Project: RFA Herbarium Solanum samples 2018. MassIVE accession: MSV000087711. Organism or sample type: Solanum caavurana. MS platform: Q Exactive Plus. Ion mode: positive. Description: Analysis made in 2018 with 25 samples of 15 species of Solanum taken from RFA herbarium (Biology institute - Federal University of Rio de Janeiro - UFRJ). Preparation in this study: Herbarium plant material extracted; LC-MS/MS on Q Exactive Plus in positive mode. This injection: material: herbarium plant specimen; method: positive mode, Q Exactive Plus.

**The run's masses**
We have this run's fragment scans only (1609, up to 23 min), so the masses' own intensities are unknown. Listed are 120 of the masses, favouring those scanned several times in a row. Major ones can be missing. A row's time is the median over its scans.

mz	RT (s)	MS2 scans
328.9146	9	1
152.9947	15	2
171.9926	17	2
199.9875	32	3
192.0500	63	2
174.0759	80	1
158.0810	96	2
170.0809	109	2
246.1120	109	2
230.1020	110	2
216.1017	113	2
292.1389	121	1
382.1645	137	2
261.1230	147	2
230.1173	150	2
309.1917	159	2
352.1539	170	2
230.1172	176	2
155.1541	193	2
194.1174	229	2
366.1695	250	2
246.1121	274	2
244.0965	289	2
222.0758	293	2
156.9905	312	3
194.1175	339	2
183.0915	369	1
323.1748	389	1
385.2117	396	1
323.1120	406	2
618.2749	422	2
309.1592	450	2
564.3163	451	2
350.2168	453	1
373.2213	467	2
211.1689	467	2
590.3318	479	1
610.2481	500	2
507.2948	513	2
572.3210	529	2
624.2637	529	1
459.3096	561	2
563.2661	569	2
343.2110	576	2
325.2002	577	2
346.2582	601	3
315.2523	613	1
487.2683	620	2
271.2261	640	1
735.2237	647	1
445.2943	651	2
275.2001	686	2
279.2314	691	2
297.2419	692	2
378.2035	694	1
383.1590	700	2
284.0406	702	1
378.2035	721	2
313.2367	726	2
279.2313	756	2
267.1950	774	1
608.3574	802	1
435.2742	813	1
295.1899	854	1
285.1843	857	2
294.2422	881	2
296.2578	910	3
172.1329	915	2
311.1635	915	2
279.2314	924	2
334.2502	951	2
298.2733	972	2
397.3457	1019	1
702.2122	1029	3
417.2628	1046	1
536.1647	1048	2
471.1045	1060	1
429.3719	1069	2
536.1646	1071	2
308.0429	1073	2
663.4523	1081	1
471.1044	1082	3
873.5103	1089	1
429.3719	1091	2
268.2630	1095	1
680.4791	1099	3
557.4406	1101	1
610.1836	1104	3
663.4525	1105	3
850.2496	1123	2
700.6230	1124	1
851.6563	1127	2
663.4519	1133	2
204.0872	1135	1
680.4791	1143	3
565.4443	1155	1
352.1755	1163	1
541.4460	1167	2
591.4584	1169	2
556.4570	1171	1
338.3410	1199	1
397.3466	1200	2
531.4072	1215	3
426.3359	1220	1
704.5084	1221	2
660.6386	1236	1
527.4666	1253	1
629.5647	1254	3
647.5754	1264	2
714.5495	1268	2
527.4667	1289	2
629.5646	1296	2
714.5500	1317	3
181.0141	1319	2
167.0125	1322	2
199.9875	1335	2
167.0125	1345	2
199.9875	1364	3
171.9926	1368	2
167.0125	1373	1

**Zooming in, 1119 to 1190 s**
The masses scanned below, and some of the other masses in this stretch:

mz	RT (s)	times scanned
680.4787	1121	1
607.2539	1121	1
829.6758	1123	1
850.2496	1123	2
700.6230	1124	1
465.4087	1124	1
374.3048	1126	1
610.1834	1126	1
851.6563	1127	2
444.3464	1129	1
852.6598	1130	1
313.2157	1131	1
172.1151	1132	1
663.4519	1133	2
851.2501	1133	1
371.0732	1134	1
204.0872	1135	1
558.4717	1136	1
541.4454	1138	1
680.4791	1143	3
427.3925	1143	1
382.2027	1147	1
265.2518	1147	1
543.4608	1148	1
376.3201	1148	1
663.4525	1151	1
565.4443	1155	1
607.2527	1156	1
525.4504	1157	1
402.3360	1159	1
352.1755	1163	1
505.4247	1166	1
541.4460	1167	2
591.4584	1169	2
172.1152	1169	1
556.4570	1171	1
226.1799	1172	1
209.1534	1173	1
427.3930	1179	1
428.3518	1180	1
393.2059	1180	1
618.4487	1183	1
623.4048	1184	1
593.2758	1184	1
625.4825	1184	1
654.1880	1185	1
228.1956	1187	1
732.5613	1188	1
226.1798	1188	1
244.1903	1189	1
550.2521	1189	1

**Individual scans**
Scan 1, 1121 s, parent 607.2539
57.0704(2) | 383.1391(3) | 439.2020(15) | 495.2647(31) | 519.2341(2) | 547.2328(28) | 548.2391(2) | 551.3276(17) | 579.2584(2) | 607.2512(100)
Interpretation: Likely formula C35H34N4O6 ([M+H]+, ion C35H35N4O6+). Confidence 0.90. Likely class: Tetrapyrroles and derivatives.
Fragment ions:
m/z 607.2512 precursor
m/z 579.2584 C34H35N4O5+ (loss of CO)
m/z 547.2328 C33H31N4O4+ (loss of C2H4O2)
m/z 495.2647 C32H35N2O3+
m/z 439.2020 C28H27N2O3+
m/z 383.1391 C24H19N2O3+
m/z 57.0704 C4H9+

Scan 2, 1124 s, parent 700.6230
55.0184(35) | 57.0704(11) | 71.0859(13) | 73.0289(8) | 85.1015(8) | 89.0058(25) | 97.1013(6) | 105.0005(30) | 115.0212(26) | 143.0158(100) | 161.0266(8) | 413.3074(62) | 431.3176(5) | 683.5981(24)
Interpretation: Ion formula probably C42H86NO4S+. Confidence 0.57.
Fragment ions:
m/z 683.5981 C42H83O4S+ (loss of NH3)
m/z 431.3176 C24H47O4S+
m/z 161.0266 C6H9O3S+
m/z 143.0158 C6H7O2S+
m/z 115.0212 C5H7OS+
m/z 105.0005 C3H5O2S+
m/z 97.1013 C7H13+
m/z 89.0058 C3H5OS+
m/z 85.1015 C6H13+
m/z 73.0289 C3H5O2+
m/z 71.0859 C5H11+
m/z 57.0704 C4H9+
m/z 55.0184 C3H3O+

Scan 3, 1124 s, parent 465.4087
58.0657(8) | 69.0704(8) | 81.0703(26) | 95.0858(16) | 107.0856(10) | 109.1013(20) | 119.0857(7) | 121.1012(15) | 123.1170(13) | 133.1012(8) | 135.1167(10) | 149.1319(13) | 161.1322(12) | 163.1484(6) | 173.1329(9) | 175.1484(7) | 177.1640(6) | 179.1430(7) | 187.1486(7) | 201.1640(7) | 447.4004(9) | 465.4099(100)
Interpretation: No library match. No confident formula. By mass alone: 163.1484 C12H19+, 161.1322 C12H17+, 149.1319 C11H17+, 135.1167 C10H15+, 133.1012 C10H13+, 123.1170 C9H15+, 121.1012 C9H13+, 119.0857 C9H11+, 109.1013 C8H13+, 107.0856 C8H11+, 95.0858 C7H11+.

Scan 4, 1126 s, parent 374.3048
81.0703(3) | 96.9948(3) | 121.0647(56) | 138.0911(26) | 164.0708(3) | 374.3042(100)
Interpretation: Likely formula C24H39NO2 ([M+H]+, ion C24H40NO2+). Confidence 0.96.
Fragment ions:
m/z 374.3042 precursor
m/z 164.0708 C9H10NO2+
m/z 138.0911 C8H12NO+
m/z 121.0647 C8H9O+
m/z 81.0703 C6H9+

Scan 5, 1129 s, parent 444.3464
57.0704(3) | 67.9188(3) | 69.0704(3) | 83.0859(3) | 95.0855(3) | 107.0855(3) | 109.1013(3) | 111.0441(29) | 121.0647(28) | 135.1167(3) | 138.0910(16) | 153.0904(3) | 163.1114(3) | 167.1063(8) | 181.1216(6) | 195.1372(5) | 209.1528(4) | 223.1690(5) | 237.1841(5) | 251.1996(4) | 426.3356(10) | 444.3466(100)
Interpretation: Ion formula probably C28H46NO3+. Confidence 0.70.
Fragment ions:
m/z 444.3466 precursor
m/z 426.3356 C28H44NO2+ (loss of H2O)
m/z 251.1996 C16H27O2+
m/z 237.1841 C15H25O2+
m/z 223.1690 C14H23O2+
m/z 209.1528 C13H21O2+
m/z 195.1372 C12H19O2+
m/z 181.1216 C11H17O2+
m/z 167.1063 C10H15O2+
m/z 163.1114 C11H15O+
m/z 153.0904 C9H13O2+
m/z 138.0910 C8H12NO+
m/z 135.1167 C10H15+
m/z 121.0647 C8H9O+
m/z 111.0441 C6H7O2+
m/z 109.1013 C8H13+
m/z 107.0855 C8H11+
m/z 95.0855 C7H11+
m/z 83.0859 C6H11+
m/z 69.0704 C5H9+
m/z 57.0704 C4H9+

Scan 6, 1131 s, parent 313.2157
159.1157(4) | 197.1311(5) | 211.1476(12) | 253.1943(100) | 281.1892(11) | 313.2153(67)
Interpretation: Tentatively COC(=O)C1(C)CCCC2(C)c3ccc(C(C)C)cc3C(O)CC12 or a related isomer (C21H30O3, [M+H-H2O]+). Confidence 0.51.
Structure candidates for C21H30O3 [M+H-H2O]+, most likely first:
COC(=O)C1(C)CCCC2(C)c3ccc(C(C)C)cc3C(O)CC12: 0.28
none of these: 0.72
Fragment ions:
m/z 313.2153 precursor
m/z 281.1892 C20H25O+ (loss of CH4O)
m/z 253.1943 C19H25+ (loss of C2H4O2)
m/z 211.1476 C16H19+
m/z 159.1157 C12H15+

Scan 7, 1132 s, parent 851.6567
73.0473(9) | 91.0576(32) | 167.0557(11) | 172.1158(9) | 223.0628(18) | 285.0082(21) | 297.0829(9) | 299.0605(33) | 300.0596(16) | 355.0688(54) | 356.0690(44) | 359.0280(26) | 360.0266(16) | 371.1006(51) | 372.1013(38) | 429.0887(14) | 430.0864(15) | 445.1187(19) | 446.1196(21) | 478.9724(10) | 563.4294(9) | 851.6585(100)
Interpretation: Ion formula probably C48H92NaO10+. This ion alone may not settle the call.

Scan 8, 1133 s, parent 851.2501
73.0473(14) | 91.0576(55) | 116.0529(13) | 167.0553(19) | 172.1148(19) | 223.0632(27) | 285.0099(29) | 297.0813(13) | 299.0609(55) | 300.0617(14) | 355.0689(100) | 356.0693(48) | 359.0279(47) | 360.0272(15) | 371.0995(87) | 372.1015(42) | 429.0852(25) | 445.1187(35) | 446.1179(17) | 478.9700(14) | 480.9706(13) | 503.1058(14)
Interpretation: Reads as siloxane background ion. Confidence 0.95.

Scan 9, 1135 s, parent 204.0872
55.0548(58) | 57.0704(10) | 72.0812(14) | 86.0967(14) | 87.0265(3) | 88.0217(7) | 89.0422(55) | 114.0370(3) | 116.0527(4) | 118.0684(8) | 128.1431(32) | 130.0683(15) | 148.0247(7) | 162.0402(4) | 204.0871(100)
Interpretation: Ion formula C9H18NS2+; adduct and structure open. Confidence 0.94.
Fragment ions:
m/z 204.0871 precursor
m/z 162.0402 C6H12NS2+ (loss of C3H6)
m/z 148.0247 C5H10NS2+ (loss of C4H8)
m/z 130.0683 C6H12NS+ (loss of C3H6S)
m/z 128.1431 C8H18N+ (loss of CS2)
m/z 118.0684 C5H12NS+ (loss of C4H6S)
m/z 116.0527 C5H10NS+ (loss of C4H8S)
m/z 114.0370 C5H8NS+ (loss of C4H10S)
m/z 89.0422 C4H9S+
m/z 88.0217 C3H6NS+
m/z 87.0265 C4H7S+
m/z 86.0967 C5H12N+
m/z 72.0812 C4H10N+
m/z 57.0704 C4H9+
m/z 55.0548 C4H7+

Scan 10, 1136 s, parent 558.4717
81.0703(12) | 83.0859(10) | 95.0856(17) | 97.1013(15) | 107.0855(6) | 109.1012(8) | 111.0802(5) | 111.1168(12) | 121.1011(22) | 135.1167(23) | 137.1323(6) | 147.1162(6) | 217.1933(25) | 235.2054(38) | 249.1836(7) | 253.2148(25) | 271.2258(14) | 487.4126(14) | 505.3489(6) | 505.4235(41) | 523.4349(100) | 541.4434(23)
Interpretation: Likely formula C32H60O6 ([M+NH4]+, ion C32H64NO6+). Confidence 0.94.
Structure candidates for C32H60O6 [M+NH4]+, most likely first:
Malyngolide dimer, CCCCCCCCCC1(CO)CCC(C)C(=O)OC(CO)(CCCCCCCCC)CCC(C)C(=O)O1: 0.15
none of these: 0.85
Fragment ions:
m/z 523.4349 C32H59O5+ (loss of H2O + NH3)
m/z 505.4235 C32H57O4+ (loss of 2 H2O + NH3)
m/z 487.4126 C32H55O3+
m/z 271.2258 C16H31O3+
m/z 249.1836 C16H25O2+
m/z 235.2054 C16H27O+
m/z 147.1162 C11H15+
m/z 137.1323 C10H17+
m/z 135.1167 C10H15+
m/z 121.1011 C9H13+
m/z 111.1168 C8H15+
m/z 111.0802 C7H11O+
m/z 109.1012 C8H13+
m/z 107.0855 C8H11+
m/z 97.1013 C7H13+
m/z 95.0856 C7H11+
m/z 83.0859 C6H11+
m/z 81.0703 C6H9+

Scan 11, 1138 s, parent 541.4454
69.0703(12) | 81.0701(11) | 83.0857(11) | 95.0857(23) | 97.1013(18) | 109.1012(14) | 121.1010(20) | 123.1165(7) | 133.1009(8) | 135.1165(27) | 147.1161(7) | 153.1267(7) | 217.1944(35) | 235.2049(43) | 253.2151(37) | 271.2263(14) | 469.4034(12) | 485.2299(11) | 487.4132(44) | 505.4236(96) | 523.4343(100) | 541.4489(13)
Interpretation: Appears at about the same time as scan 10, and the two masses fit one molecule, C32H60O6, as [M+NH4]+ there and [M+H]+ here. The ion is then C32H61O6+.
Fragment ions:
m/z 541.4489 precursor
m/z 523.4343 C32H59O5+ (loss of H2O)
m/z 505.4236 C32H57O4+ (loss of 2 H2O)
m/z 487.4132 C32H55O3+ (loss of 3 H2O)
m/z 469.4034 C32H53O2+
m/z 271.2263 C16H31O3+
m/z 253.2151 C16H29O2+
m/z 235.2049 C16H27O+
m/z 217.1944 C16H25+
m/z 153.1267 C10H17O+
m/z 147.1161 C11H15+
m/z 135.1165 C10H15+
m/z 133.1009 C10H13+
m/z 123.1165 C9H15+
m/z 121.1010 C9H13+
m/z 109.1012 C8H13+
m/z 97.1013 C7H13+
m/z 95.0857 C7H11+
m/z 83.0857 C6H11+
m/z 81.0701 C6H9+
m/z 69.0703 C5H9+

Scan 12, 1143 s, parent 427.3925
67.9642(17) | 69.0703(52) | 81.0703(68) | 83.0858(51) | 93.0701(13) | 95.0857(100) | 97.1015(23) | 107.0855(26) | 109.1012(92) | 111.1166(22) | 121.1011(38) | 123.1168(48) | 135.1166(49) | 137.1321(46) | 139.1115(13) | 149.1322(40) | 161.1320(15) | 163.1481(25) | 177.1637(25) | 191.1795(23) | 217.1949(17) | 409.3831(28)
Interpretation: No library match. No confident formula. Losses from the precursor: H2O to 409.3831. By mass alone: 163.1481 C12H19+, 161.1320 C12H17+, 149.1322 C11H17+, 139.1115 C9H15O+, 137.1321 C10H17+, 135.1166 C10H15+, 123.1168 C9H15+, 121.1011 C9H13+, 111.1166 C8H15+, 109.1012 C8H13+, 107.0855 C8H11+, 97.1015 C7H13+, 95.0857 C7H11+, 93.0701 C7H9+, 83.0858 C6H11+.

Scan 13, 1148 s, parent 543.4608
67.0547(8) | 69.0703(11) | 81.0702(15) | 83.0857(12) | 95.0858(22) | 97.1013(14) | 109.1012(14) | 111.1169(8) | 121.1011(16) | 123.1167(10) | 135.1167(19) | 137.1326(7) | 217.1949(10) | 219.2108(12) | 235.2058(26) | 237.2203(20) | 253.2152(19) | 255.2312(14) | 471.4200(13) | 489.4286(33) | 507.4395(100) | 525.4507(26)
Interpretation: Likely formula C32H62O6 ([M+H]+, ion C32H63O6+). Confidence 0.97.
Fragment ions:
m/z 525.4507 C32H61O5+ (loss of H2O)
m/z 507.4395 C32H59O4+ (loss of 2 H2O)
m/z 489.4286 C32H57O3+ (loss of 3 H2O)
m/z 471.4200 C32H55O2+
m/z 255.2312 C16H31O2+
m/z 253.2152 C16H29O2+
m/z 237.2203 C16H29O+
m/z 235.2058 C16H27O+
m/z 219.2108 C16H27+
m/z 217.1949 C16H25+
m/z 137.1326 C10H17+
m/z 135.1167 C10H15+
m/z 123.1167 C9H15+
m/z 121.1011 C9H13+
m/z 111.1169 C8H15+
m/z 109.1012 C8H13+
m/z 97.1013 C7H13+
m/z 95.0858 C7H11+
m/z 83.0857 C6H11+
m/z 81.0702 C6H9+
m/z 69.0703 C5H9+
m/z 67.0547 C5H7+

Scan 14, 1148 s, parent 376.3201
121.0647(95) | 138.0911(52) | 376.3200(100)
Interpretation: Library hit: C(CCCCCCCCC)CCCCCC(=O)NCCc1ccc(O)cc1; C24H41NO2; [M+H]+. The spectrum does not place double bonds or branches.
Fragment ions:
m/z 376.3200 precursor
m/z 138.0911 C8H12NO+
m/z 121.0647 C8H9O+

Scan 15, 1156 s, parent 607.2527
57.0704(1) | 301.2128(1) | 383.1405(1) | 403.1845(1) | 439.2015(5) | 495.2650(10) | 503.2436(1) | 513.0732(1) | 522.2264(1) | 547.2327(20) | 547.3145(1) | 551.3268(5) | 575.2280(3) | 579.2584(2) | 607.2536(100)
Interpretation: Likely formula C35H34N4O6 ([M+H]+, ion C35H35N4O6+). Confidence 0.88.
Fragment ions:
m/z 607.2536 precursor
m/z 579.2584 C34H35N4O5+ (loss of CO)
m/z 575.2280 C34H31N4O5+ (loss of CH4O)
m/z 547.2327 C33H31N4O4+ (loss of C2H4O2)
m/z 522.2264 C33H32NO5+ (loss of C2H3N3O)
m/z 495.2650 C32H35N2O3+
m/z 439.2015 C28H27N2O3+
m/z 57.0704 C4H9+

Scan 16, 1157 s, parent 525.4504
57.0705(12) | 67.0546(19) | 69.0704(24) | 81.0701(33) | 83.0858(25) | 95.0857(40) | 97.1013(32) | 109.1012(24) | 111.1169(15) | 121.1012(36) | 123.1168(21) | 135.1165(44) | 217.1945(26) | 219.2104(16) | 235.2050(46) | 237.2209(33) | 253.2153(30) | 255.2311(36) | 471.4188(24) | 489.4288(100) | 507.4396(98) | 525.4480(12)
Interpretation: Ion formula probably C32H61O5+. Confidence 0.70.
Fragment ions:
m/z 525.4480 precursor
m/z 507.4396 C32H59O4+ (loss of H2O)
m/z 489.4288 C32H57O3+ (loss of 2 H2O)
m/z 471.4188 C32H55O2+ (loss of 3 H2O)
m/z 255.2311 C16H31O2+
m/z 253.2153 C16H29O2+
m/z 237.2209 C16H29O+
m/z 235.2050 C16H27O+
m/z 219.2104 C16H27+
m/z 217.1945 C16H25+
m/z 135.1165 C10H15+
m/z 123.1168 C9H15+
m/z 121.1012 C9H13+
m/z 111.1169 C8H15+
m/z 109.1012 C8H13+
m/z 97.1013 C7H13+
m/z 95.0857 C7H11+
m/z 83.0858 C6H11+
m/z 81.0701 C6H9+
m/z 69.0704 C5H9+
m/z 67.0546 C5H7+
m/z 57.0705 C4H9+

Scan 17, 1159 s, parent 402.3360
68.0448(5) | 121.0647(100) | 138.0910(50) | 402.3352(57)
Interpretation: Likely formula C26H43NO2 ([M+H]+, ion C26H44NO2+). Confidence 0.93.
Fragment ions:
m/z 402.3352 precursor
m/z 138.0910 C8H12NO+
m/z 121.0647 C8H9O+

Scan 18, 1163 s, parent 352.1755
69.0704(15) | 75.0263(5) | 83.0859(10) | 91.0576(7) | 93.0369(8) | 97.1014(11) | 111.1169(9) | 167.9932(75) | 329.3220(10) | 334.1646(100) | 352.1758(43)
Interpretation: Likely formula C19H29NOS2 ([M+H]+, ion C19H30NOS2+). Confidence 0.93.
Structure candidates for C19H29NOS2 [M+H]+, most likely first:
1-(1,3-benzothiazol-2-ylsulfanyl)dodecan-2-ol, CCCCCCCCCCC(O)CSc1nc2ccccc2s1: 0.47
CCCCCCCCCC(C)(O)CSc1nc2ccccc2s1 (in silico): 0.03
none of these: 0.50
Fragment ions:
m/z 352.1758 precursor
m/z 334.1646 C19H28NS2+ (loss of H2O)
m/z 167.9932 C7H6NS2+
m/z 111.1169 C8H15+
m/z 97.1014 C7H13+
m/z 93.0369 C3H9OS+
m/z 91.0576 C4H11S+
m/z 83.0859 C6H11+
m/z 75.0263 C3H7S+
m/z 69.0704 C5H9+

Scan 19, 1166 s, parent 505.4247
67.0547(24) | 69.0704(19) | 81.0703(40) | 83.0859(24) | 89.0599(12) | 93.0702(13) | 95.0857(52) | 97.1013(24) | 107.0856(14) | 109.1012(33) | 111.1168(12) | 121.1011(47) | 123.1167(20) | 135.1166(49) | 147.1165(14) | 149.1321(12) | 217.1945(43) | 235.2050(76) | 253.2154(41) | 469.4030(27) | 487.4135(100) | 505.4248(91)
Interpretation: Ion formula probably C32H57O4+. Confidence 0.63.
Fragment ions:
m/z 505.4248 precursor
m/z 487.4135 C32H55O3+ (loss of H2O)
m/z 469.4030 C32H53O2+ (loss of 2 H2O)
m/z 253.2154 C16H29O2+
m/z 235.2050 C16H27O+
m/z 217.1945 C16H25+
m/z 149.1321 C11H17+
m/z 147.1165 C11H15+
m/z 135.1166 C10H15+
m/z 123.1167 C9H15+
m/z 121.1011 C9H13+
m/z 111.1168 C8H15+
m/z 109.1012 C8H13+
m/z 107.0856 C8H11+
m/z 97.1013 C7H13+
m/z 95.0857 C7H11+
m/z 93.0702 C7H9+
m/z 83.0859 C6H11+
m/z 81.0703 C6H9+
m/z 69.0704 C5H9+
m/z 67.0547 C5H7+

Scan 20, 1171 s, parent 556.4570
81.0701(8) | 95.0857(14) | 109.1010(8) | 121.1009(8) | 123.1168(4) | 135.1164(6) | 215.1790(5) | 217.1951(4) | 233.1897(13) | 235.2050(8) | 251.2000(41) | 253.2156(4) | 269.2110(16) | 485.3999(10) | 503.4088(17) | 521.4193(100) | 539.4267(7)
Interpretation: Likely formula C32H58O6 ([M+NH4]+, ion C32H62NO6+). Confidence 0.97.
Fragment ions:
m/z 521.4193 C32H57O5+ (loss of H2O + NH3)
m/z 503.4088 C32H55O4+ (loss of 2 H2O + NH3)
m/z 269.2110 C16H29O3+
m/z 253.2156 C16H29O2+
m/z 251.2000 C16H27O2+
m/z 235.2050 C16H27O+
m/z 233.1897 C16H25O+
m/z 217.1951 C16H25+
m/z 215.1790 C16H23+
m/z 135.1164 C10H15+
m/z 123.1168 C9H15+
m/z 121.1009 C9H13+
m/z 109.1010 C8H13+
m/z 95.0857 C7H11+
m/z 81.0701 C6H9+

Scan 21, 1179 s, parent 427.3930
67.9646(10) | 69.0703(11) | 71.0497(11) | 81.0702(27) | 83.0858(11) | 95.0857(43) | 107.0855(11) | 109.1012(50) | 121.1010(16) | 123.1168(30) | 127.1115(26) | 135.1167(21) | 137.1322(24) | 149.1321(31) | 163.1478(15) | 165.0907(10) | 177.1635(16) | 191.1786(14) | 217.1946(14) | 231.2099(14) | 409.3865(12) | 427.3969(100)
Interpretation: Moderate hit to lanosterol, CC(C)=CCCC(C)C1CCC2(C)C3=C(CCC12C)C1(C)CCC(O)C(C)(C)C1CC3; C30H50O as [M+H]+. The formula is firmer than the structure.
Fragment ions:
m/z 427.3969 precursor
m/z 217.1946 C16H25+
m/z 191.1786 C14H23+
m/z 149.1321 C11H17+
m/z 137.1322 C10H17+
m/z 135.1167 C10H15+
m/z 123.1168 C9H15+
m/z 121.1010 C9H13+
m/z 109.1012 C8H13+
m/z 107.0855 C8H11+
m/z 95.0857 C7H11+
m/z 81.0702 C6H9+
m/z 69.0703 C5H9+

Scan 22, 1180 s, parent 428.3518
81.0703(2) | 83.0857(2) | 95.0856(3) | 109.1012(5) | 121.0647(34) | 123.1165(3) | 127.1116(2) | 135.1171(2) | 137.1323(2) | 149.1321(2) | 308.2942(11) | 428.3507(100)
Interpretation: Ion formula probably C28H46NO2+. Confidence 0.79.
Fragment ions:
m/z 428.3507 precursor
m/z 308.2942 C20H38NO+
m/z 149.1321 C11H17+
m/z 137.1323 C10H17+
m/z 135.1171 C10H15+
m/z 127.1116 C8H15O+
m/z 123.1165 C9H15+
m/z 121.0647 C8H9O+
m/z 109.1012 C8H13+
m/z 95.0856 C7H11+
m/z 83.0857 C6H11+
m/z 81.0703 C6H9+

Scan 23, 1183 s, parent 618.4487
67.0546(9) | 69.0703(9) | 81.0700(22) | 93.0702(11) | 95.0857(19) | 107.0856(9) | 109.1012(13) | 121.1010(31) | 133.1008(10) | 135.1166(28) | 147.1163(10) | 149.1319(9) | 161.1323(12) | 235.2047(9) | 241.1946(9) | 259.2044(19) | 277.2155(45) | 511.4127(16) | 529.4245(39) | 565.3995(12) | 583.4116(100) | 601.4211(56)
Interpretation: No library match. Ranked ion formulas (unconfirmed): C33H65NO7P+, score 0.38. Losses from the precursor: H2O + NH3 to 583.4116. By mass alone: 161.1323 C12H17+, 149.1319 C11H17+, 147.1163 C11H15+, 135.1166 C10H15+, 133.1008 C10H13+, 121.1010 C9H13+, 109.1012 C8H13+, 107.0856 C8H11+, 95.0857 C7H11+, 93.0702 C7H9+, 81.0700 C6H9+, 67.0546 C5H7+.

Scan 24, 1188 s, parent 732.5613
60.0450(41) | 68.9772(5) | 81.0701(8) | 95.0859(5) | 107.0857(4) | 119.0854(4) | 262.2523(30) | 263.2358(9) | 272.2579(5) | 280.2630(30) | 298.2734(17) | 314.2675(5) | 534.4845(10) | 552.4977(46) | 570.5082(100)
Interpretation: Likely formula C40H77NO10 ([M+H]+, ion C40H78NO10+). Confidence 0.97.
Fragment ions:
m/z 570.5082 C34H68NO5+
m/z 552.4977 C34H66NO4+
m/z 298.2734 C18H36NO2+
m/z 280.2630 C18H34NO+
m/z 272.2579 C16H34NO2+
m/z 263.2358 C18H31O+
m/z 262.2523 C18H32N+
m/z 119.0854 C9H11+
m/z 107.0857 C8H11+
m/z 95.0859 C7H11+
m/z 81.0701 C6H9+
m/z 60.0450 C2H6NO+

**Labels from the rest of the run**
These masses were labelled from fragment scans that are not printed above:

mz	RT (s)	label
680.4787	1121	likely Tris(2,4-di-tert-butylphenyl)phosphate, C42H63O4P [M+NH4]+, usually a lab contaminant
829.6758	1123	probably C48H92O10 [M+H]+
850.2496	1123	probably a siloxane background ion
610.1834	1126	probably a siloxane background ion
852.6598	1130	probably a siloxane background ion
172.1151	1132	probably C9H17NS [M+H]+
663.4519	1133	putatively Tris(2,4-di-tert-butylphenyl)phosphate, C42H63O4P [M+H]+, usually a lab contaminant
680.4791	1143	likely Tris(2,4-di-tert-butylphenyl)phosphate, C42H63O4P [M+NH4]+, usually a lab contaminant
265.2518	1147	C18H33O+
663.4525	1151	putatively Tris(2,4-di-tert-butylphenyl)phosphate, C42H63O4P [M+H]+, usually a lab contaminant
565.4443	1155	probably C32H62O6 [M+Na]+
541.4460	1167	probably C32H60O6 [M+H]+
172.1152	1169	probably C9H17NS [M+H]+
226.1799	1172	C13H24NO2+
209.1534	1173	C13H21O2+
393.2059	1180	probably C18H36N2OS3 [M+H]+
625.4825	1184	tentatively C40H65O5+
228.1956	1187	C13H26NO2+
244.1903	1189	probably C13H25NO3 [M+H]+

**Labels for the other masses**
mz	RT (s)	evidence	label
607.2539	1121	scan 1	probably C35H34N4O6 [M+H]+
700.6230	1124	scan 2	tentatively C42H86NO4S+
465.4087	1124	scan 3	unknown
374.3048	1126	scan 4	probably C24H39NO2 [M+H]+
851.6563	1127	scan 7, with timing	probably [M+Na]+ of the molecule that gives 829.6758 (C48H92O10)
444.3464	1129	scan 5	tentatively C28H46NO3+
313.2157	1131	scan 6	tentatively COC(=O)C1(C)CCCC2(C)c3ccc(C(C)C)cc3C(O)CC12 or an isomer, C21H30O3 [M+H-H2O]+
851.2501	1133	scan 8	probably a siloxane background ion
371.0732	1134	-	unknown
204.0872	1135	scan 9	C9H18NS2+
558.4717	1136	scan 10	probably C32H60O6 [M+NH4]+
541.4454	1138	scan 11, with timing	probably [M+H]+ of the molecule that gives 558.4717 (C32H60O6)
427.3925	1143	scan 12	unknown
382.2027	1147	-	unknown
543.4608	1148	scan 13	probably C32H62O6 [M+H]+
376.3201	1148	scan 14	putatively CCCCCCCCCCCCCCCC(=O)NCCc1ccc(O)cc1 or an isomer, C24H41NO2 [M+H]+
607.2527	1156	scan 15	probably C35H34N4O6 [M+H]+
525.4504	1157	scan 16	tentatively C32H61O5+
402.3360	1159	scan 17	probably C26H43NO2 [M+H]+
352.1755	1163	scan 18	probably C19H29NOS2 [M+H]+
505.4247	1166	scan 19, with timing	probably [M+H-2H2O]+ of the molecule that gives 541.4460 (C32H60O6)
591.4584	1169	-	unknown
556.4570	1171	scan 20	probably C32H58O6 [M+NH4]+
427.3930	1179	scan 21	tentatively lanosterol or an isomer, C30H50O [M+H]+
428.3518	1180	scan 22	tentatively C28H46NO2+
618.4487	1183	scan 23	unknown
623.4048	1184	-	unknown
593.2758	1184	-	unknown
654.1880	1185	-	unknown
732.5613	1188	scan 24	probably C40H77NO10 [M+H]+
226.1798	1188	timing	probably [M+H-H2O]+ of the molecule that gives 244.1903 (C13H25NO3)
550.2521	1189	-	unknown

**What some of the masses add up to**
- At 1123 s, 2 masses probably come from one molecule, C48H92O10: 829.6758 [M+H]+ and 851.6563 [M+Na]+.
- At 1136 s, 2 masses probably come from one molecule, C32H60O6: 558.4717 [M+NH4]+ and 541.4454 [M+H]+.
- At 1167 s, 2 masses probably come from one molecule, C32H60O6: 541.4460 [M+H]+ and 505.4247 [M+H-2H2O]+.
- At 1189 s, 2 masses probably come from one molecule, C13H25NO3: 244.1903 [M+H]+ and 226.1798 [M+H-H2O]+.